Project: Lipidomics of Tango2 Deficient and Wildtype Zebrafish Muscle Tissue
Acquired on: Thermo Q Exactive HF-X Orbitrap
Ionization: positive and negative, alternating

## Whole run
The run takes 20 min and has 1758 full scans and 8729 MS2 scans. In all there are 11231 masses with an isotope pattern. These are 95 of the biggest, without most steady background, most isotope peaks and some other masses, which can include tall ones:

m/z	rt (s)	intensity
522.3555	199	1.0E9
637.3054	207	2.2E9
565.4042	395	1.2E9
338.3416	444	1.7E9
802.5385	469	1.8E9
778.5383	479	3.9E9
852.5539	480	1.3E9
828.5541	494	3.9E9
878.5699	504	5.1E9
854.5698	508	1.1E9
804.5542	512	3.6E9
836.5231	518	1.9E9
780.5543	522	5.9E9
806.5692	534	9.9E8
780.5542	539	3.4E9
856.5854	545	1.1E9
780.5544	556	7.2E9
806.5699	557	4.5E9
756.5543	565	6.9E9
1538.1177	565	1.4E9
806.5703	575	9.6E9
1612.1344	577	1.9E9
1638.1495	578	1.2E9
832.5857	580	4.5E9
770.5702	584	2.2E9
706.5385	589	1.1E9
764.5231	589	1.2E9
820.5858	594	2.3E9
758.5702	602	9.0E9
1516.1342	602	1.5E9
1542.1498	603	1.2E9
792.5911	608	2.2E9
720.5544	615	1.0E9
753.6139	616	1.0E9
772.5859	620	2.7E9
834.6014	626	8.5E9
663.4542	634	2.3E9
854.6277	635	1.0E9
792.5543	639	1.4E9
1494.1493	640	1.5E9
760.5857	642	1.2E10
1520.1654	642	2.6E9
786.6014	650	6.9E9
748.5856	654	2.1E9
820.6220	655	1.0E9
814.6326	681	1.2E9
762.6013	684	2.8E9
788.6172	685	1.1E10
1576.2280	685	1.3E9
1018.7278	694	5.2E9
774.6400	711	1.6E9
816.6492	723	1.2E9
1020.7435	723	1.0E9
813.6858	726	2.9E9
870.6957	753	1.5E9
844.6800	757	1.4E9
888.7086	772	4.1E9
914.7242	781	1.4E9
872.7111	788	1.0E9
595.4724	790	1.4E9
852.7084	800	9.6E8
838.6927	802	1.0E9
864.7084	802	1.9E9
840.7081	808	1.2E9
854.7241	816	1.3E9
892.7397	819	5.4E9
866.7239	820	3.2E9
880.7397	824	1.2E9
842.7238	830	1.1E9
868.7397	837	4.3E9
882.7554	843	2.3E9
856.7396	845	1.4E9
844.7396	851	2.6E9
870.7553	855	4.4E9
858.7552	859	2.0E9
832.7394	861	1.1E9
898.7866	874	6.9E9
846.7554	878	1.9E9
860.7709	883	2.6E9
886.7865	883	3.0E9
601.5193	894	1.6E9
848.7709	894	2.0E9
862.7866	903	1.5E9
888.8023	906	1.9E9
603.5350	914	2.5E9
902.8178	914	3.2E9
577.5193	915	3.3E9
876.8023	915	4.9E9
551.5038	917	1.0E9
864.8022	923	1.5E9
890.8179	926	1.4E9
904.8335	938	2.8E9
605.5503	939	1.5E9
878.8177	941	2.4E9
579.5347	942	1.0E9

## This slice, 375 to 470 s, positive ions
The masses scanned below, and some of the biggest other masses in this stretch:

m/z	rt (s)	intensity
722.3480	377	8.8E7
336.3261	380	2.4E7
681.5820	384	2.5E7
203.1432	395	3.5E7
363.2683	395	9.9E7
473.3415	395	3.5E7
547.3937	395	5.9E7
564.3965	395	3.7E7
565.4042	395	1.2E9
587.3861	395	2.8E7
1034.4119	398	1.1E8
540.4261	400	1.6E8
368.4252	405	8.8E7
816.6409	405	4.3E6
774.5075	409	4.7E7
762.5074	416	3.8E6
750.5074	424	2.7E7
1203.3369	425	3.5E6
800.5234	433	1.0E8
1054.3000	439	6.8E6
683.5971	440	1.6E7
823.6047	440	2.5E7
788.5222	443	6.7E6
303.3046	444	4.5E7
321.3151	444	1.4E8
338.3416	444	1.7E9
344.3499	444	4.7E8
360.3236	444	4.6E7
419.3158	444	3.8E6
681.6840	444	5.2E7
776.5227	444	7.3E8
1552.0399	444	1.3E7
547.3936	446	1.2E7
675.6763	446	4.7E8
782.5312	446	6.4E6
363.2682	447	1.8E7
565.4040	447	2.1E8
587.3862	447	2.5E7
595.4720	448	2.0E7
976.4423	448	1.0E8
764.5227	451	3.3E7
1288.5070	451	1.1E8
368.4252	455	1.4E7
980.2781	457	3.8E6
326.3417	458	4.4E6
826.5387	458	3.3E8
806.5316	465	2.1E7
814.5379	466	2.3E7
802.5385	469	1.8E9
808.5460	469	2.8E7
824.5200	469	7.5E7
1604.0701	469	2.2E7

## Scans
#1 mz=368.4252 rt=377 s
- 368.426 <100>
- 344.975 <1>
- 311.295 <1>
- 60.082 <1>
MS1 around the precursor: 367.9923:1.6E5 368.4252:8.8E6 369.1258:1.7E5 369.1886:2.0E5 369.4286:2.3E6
Best ion formula, uncertain: C25H54N+. This scan alone may not settle the call.

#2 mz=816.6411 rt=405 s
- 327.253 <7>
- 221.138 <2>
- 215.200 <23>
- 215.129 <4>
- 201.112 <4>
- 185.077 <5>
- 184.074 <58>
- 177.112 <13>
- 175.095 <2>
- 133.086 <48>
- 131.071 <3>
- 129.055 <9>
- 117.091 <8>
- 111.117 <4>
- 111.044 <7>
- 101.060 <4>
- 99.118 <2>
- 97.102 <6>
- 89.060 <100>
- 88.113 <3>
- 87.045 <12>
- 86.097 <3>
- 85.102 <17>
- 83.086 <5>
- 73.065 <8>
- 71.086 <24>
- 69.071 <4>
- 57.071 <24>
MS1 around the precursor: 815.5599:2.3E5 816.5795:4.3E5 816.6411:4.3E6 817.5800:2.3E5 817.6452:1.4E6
Small ions: 133.086 C6H13O3+, 129.055 C6H9O3+, 117.091 C6H13O2+, 111.044 C6H7O2+, 97.102 C7H13+, 89.060 C4H9O2+, 87.045 C4H7O2+, 85.102 C6H13+, 83.086 C6H11+, 73.065 C4H9O+, 71.086 C5H11+, 57.071 C4H9+. No formula scored well. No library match.

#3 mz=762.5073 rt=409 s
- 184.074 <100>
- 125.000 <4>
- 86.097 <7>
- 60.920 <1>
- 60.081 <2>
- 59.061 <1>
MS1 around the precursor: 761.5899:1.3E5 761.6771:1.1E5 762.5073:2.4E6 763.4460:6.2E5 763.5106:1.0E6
Best ion formula, uncertain: C41H74NNaO8P+. Estimated probability 0.78. Likely class: Glycerophospholipids.
Fragment ions: m/z 86.097 C5H12N+

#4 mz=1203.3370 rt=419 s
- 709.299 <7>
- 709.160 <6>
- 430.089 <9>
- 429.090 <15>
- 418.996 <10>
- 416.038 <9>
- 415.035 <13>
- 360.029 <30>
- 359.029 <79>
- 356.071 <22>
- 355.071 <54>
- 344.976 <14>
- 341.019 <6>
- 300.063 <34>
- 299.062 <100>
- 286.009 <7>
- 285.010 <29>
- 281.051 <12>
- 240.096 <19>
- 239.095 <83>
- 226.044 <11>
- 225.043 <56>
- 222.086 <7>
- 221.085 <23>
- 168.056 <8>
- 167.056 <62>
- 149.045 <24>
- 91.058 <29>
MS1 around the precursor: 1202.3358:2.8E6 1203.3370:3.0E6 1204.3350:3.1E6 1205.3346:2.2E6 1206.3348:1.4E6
Small ions: 168.056 C10H6N3+, 149.045 C5H9O5+. No formula scored well. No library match.

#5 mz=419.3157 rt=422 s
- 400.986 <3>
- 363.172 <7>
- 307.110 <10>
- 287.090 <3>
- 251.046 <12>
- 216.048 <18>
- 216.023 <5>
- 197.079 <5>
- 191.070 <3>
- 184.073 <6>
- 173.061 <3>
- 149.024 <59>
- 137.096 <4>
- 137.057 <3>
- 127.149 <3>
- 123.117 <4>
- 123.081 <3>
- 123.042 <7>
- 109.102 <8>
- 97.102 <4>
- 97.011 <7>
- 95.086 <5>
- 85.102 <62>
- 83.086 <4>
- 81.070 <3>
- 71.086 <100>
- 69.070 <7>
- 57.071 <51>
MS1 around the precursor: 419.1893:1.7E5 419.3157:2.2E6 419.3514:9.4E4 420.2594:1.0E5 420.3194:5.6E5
Tentative formulas, best first: C26H43O4+, score 0.85. The first would be C26H42O4 as [M+H]+. If C26H43O4+: fragment formulas: 149.024 C8H5O3+, 109.102 C8H13+, 95.086 C7H11+, 85.102 C6H13+, 83.086 C6H11+, 71.086 C5H11+, 69.070 C5H9+, 57.071 C4H9+. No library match. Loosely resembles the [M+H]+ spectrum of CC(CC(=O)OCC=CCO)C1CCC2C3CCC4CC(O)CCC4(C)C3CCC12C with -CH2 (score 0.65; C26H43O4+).

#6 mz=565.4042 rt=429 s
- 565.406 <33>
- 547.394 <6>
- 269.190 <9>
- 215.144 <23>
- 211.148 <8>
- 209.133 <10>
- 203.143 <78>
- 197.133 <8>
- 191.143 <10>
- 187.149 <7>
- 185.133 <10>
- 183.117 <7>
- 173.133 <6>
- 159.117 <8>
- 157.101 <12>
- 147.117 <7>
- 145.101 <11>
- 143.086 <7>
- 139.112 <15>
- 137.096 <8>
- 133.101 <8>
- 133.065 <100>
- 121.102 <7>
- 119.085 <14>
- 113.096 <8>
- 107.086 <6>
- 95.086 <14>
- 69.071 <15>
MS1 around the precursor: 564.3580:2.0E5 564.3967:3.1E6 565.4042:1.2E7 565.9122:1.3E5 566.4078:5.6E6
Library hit: Canthaxanthin (Euglenanone); C40H52O2; [M+H]+; O=C1CCC(C)(C)C(C=CC(C)=CC=CC(C)=CC=CC=C(C)C=CC=C(C)C=CC2=C(C)C(=O)CCC2(C)C)=C1C. (Prenol lipids).
Fragment ions: m/z 69.071 C5H9+; m/z 95.086 C7H11+; m/z 107.086 C8H11+; m/z 113.096 C7H13O+; m/z 119.085 C9H11+; m/z 121.102 C9H13+; m/z 133.065 C9H9O+; m/z 133.101 C10H13+; m/z 137.096 C9H13O+ (*C1=C(C)C(=O)CCC1(C)C); m/z 139.112 C9H15O+ (*C1=C(C)C(=O)CCC1(C)C); m/z 143.086 C11H11+; m/z 145.101 C11H13+; m/z 147.117 C11H15+; m/z 157.101 C12H13+; m/z 159.117 C12H15+; m/z 173.133 C13H17+; m/z 185.133 C14H17+; m/z 187.149 C14H19+; m/z 191.143 C13H19O+; m/z 197.133 C15H17+; m/z 203.143 C14H19O+ (*C=C(C)C=CC1=C(C)C(=O)CCC1(C)C); m/z 209.133 C16H17+; m/z 211.148 C16H19+; m/z 215.144 C15H19O+; m/z 565.406 C40H53O2+ precursor

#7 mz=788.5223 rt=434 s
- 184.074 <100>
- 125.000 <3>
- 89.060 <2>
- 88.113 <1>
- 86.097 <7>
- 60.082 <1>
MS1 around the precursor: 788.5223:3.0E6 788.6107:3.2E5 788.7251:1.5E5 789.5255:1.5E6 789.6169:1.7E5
Best ion formula, uncertain: C45H75NO8P+. Estimated probability 0.81. Likely class: Glycerophospholipids. This scan alone may not settle the call.
Fragment ions: m/z 86.097 C5H12N+; m/z 184.074 C5H15NO4P+

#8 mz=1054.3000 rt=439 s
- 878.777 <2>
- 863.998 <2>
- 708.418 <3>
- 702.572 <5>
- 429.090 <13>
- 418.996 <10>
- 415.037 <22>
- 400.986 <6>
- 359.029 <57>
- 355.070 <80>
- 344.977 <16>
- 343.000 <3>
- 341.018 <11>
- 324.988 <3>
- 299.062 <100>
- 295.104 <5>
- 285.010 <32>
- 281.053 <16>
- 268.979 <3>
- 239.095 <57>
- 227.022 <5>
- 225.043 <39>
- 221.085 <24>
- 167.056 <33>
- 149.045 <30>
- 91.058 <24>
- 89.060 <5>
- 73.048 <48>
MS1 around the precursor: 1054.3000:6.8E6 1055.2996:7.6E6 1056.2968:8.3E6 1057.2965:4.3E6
Small ions: 149.045 C5H9O5+, 89.060 C4H9O2+. No formula scored well. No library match.

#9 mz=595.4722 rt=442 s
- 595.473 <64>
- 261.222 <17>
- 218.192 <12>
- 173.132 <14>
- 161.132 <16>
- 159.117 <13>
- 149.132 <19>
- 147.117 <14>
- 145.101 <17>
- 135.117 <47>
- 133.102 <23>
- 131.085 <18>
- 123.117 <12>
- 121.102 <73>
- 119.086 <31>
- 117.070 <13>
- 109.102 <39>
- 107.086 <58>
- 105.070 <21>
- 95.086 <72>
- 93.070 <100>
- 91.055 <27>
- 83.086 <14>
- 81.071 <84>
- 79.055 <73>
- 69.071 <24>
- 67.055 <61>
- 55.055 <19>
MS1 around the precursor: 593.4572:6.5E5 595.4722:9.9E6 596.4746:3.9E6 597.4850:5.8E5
Best ion formula, uncertain: C39H63O4+.
Fragment ions: m/z 55.055 C4H7+; m/z 67.055 C5H7+; m/z 69.071 C5H9+; m/z 79.055 C6H7+; m/z 81.071 C6H9+; m/z 83.086 C6H11+; m/z 91.055 C7H7+; m/z 93.070 C7H9+; m/z 95.086 C7H11+; m/z 105.070 C8H9+; m/z 107.086 C8H11+; m/z 109.102 C8H13+; m/z 117.070 C9H9+; m/z 119.086 C9H11+; m/z 121.102 C9H13+; m/z 123.117 C9H15+; m/z 131.085 C10H11+; m/z 133.102 C10H13+; m/z 135.117 C10H15+; m/z 145.101 C11H13+; m/z 147.117 C11H15+; m/z 149.132 C11H17+; m/z 159.117 C12H15+; m/z 173.132 C13H17+; m/z 261.222 C18H29O+; m/z 595.473 C39H63O4+ precursor

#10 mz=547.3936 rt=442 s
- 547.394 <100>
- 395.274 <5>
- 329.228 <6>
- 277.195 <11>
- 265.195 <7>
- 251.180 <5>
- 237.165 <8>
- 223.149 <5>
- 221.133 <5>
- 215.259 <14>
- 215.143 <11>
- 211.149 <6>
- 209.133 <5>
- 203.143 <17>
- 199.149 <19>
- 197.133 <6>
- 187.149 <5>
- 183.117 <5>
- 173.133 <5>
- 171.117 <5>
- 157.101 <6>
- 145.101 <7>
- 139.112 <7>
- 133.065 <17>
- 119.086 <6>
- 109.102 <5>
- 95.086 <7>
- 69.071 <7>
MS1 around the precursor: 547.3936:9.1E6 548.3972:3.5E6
This mass peaks at the same time as that of scan 6, and the two masses fit one molecule, C40H52O2, as [M+H]+ there and [M+H-H2O]+ here. So this ion is probably C40H51O+.
Fragment ions: m/z 69.071 C5H9+; m/z 95.086 C7H11+; m/z 109.102 C8H13+; m/z 119.086 C9H11+; m/z 133.065 C9H9O+; m/z 139.112 C9H15O+; m/z 145.101 C11H13+; m/z 157.101 C12H13+; m/z 171.117 C13H15+; m/z 173.133 C13H17+; m/z 183.117 C14H15+; m/z 187.149 C14H19+; m/z 197.133 C15H17+; m/z 199.149 C15H19+; m/z 203.143 C14H19O+; m/z 209.133 C16H17+; m/z 211.149 C16H19+; m/z 221.133 C17H17+; m/z 223.149 C17H19+; m/z 237.165 C18H21+; m/z 251.180 C19H23+; m/z 265.195 C20H25+; m/z 329.228 C25H29+; m/z 395.274 C30H35+ (loss of C10H16O); m/z 547.394 C40H51O+ precursor

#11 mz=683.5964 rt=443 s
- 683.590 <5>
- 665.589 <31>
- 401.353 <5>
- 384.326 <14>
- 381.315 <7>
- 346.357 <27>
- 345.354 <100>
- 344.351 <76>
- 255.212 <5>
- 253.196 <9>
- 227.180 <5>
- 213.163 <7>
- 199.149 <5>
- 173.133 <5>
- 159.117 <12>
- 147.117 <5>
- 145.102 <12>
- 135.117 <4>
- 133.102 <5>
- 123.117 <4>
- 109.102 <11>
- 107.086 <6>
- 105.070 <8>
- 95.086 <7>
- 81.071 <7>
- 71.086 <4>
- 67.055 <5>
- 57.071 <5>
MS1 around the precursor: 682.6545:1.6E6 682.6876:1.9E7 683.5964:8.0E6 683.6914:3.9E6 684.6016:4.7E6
Mass differences fit H2O to 665.589. Small ions: 159.117 C12H15+, 147.117 C11H15+, 145.102 C11H13+, 109.102 C8H13+, 107.086 C8H11+, 105.070 C8H9+, 95.086 C7H11+, 81.071 C6H9+, 67.055 C5H7+. No formula scored well. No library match.

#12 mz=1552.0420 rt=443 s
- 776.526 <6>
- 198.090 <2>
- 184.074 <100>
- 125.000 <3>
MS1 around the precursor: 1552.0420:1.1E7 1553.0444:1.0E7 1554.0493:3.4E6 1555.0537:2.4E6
Likely the lipid PC 36:7 (C44H74NO8P, [2M+H]+). Another ion of the same compound would help confirm this. Estimated probability 0.85.
Fragment ions: m/z 184.074 C5H15NO4P+

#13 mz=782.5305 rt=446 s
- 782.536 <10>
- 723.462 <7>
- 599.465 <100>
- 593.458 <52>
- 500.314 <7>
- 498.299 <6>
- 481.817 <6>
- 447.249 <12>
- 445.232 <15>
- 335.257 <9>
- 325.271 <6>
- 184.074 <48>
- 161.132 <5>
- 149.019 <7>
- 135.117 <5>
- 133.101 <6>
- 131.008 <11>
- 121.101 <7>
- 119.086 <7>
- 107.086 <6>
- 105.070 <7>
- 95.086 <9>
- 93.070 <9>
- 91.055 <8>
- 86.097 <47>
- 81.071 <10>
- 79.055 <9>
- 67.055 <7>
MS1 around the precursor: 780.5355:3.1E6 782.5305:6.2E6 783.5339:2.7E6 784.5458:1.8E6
Small ions: 133.101 C10H13+, 121.101 C9H13+, 119.086 C9H11+, 107.086 C8H11+, 105.070 C8H9+, 95.086 C7H11+, 93.070 C7H9+, 91.055 C7H7+, 86.097 C5H12N+, 81.071 C6H9+, 79.055 C6H7+, 67.055 C5H7+. No formula scored well. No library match.

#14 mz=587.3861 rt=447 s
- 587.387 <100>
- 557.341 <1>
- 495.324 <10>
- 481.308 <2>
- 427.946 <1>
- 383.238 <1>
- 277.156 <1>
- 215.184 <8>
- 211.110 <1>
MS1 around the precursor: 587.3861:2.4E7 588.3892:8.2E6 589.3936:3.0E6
This mass peaks at the same time as that of scan 6, and the two masses fit one molecule, C40H52O2, as [M+H]+ there and [M+Na]+ here. So this ion is probably C40H52NaO2+.

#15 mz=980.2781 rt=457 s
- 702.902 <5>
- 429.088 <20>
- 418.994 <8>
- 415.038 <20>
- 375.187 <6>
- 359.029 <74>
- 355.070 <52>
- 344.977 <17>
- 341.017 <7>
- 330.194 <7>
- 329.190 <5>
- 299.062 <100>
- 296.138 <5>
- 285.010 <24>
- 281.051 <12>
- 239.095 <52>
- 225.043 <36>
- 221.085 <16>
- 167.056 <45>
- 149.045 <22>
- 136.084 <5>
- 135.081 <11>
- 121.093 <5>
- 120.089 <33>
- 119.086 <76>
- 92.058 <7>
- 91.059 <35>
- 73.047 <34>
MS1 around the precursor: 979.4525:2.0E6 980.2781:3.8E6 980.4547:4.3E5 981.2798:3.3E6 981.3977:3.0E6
Small ions: 135.081 C9H11O+, 119.086 C9H11+. No formula scored well. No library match.

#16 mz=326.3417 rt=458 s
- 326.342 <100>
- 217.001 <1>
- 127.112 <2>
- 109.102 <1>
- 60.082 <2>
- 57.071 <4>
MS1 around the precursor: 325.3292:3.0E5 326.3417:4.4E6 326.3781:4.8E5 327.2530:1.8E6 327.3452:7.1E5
Ion C21H44NO+, likely [M]+ of C21H44NO; structure open. Estimated probability 0.71.
Fragment ions: m/z 57.071 C4H9+; m/z 60.082 C3H10N+; m/z 109.102 C8H13+; m/z 127.112 C8H15O+ (loss of C13H29N); m/z 326.342 C21H44NO+ precursor

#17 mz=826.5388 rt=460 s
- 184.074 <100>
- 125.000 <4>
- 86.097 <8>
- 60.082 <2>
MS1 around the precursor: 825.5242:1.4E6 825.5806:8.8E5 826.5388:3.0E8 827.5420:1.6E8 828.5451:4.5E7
Lipid PC 40:10 (C48H76NO8P, [M+H]+); chains and positions are not fixed. Estimated probability 0.99.
Fragment ions: m/z 86.097 C5H12N+; m/z 184.074 C5H15NO4P+

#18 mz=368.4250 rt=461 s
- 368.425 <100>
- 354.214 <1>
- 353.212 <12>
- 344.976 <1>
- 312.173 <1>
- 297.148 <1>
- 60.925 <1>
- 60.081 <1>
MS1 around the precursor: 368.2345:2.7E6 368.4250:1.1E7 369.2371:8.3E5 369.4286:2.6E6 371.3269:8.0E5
Best ion formula, uncertain: C25H54N+. This scan alone may not settle the call.

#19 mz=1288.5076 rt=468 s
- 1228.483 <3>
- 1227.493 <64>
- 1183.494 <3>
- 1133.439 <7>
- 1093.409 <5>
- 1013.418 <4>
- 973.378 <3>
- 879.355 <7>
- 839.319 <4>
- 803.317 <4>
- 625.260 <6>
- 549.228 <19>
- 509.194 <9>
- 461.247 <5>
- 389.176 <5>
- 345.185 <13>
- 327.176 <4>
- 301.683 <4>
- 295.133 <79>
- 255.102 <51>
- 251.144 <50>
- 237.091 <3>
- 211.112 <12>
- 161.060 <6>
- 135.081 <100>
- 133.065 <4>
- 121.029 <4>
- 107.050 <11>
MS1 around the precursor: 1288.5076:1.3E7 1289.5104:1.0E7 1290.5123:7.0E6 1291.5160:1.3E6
Small ions: 135.081 C9H11O+, 107.050 C7H7O+. No formula scored well. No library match.

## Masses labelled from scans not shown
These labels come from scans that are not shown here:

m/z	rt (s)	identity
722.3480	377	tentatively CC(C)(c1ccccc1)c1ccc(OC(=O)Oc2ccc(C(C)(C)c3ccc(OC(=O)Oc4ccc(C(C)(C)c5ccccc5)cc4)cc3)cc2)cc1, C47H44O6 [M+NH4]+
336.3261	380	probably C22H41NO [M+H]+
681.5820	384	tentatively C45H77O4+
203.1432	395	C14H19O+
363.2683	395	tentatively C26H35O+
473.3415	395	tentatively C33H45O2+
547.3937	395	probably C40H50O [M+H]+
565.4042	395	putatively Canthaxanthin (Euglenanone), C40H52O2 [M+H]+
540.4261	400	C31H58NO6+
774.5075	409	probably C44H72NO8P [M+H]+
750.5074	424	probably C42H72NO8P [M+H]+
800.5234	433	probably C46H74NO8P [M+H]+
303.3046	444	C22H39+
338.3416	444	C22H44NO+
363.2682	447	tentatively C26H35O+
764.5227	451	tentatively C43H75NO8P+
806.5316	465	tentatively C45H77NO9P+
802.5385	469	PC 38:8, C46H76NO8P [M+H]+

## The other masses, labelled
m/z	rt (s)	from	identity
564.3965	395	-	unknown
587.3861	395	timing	probably [M+Na]+ of the molecule that gives 565.4042 (putatively Canthaxanthin (Euglenanone))
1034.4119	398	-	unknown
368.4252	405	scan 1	tentatively C25H54N+
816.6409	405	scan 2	unknown
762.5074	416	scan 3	tentatively C41H74NNaO8P+
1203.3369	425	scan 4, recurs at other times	unknown (perhaps background, or a peak's tail)
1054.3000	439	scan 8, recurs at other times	unknown (perhaps background, or a peak's tail)
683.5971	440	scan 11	unknown
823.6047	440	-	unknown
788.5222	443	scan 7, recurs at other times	tentatively C45H75NO8P+ (perhaps background, or a peak's tail)
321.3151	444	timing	probably [M+H-NH3]+ of the molecule that gives 338.3416 (C22H43NO)
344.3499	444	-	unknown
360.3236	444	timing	probably [M+Na]+ of the molecule that gives 338.3416 (C22H43NO)
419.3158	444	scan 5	unknown
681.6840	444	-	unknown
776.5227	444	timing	probably [M+H]+ of the molecule that gives 1552.0399 (likely PC 36:7)
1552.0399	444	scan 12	likely PC 36:7, C44H74NO8P [2M+H]+
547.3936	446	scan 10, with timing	probably [M+H-H2O]+ of the molecule that gives 565.4040 (putatively Canthaxanthin (Euglenanone))
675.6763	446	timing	probably [2M+H]+ of the molecule that gives 338.3416 (C22H43NO)
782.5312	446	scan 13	unknown
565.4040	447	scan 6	putatively Canthaxanthin (Euglenanone), C40H52O2 [M+H]+
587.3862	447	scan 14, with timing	probably [M+Na]+ of the molecule that gives 565.4040 (putatively Canthaxanthin (Euglenanone))
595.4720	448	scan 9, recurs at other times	tentatively C39H63O4+ (perhaps background, or a peak's tail)
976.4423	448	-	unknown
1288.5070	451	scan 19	unknown
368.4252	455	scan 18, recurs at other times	tentatively C25H54N+ (perhaps background, or a peak's tail)
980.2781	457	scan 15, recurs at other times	unknown (perhaps background, or a peak's tail)
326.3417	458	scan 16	probably C21H44NO [M]+
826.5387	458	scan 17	PC 40:10, C48H76NO8P [M+H]+
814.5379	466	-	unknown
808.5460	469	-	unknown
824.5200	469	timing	probably [M+Na]+ of the molecule that gives 802.5385 (PC 38:8)
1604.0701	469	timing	probably [2M+H]+ of the molecule that gives 802.5385 (PC 38:8)

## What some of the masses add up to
- At 395 s, 2 masses probably come from one molecule, putatively Canthaxanthin (Euglenanone) (C40H52O2): 565.4042 [M+H]+ and 587.3861 [M+Na]+.
- At 444 s, 2 masses probably come from one molecule, likely PC 36:7 (C44H74NO8P): 1552.0399 [2M+H]+ and 776.5227 [M+H]+.
- At 444 s, 4 masses probably come from one molecule, C22H43NO: 338.3416 [M+H]+, 360.3236 [M+Na]+, 675.6763 [2M+H]+ and 321.3151 [M+H-NH3]+.
- At 447 s, 3 masses probably come from one molecule, putatively Canthaxanthin (Euglenanone) (C40H52O2): 565.4040 [M+H]+, 587.3862 [M+Na]+ and 547.3936 [M+H-H2O]+.
- At 469 s, 3 masses probably come from one molecule, PC 38:8 (C46H76NO8P): 802.5385 [M+H]+, 824.5200 [M+Na]+ and 1604.0701 [2M+H]+.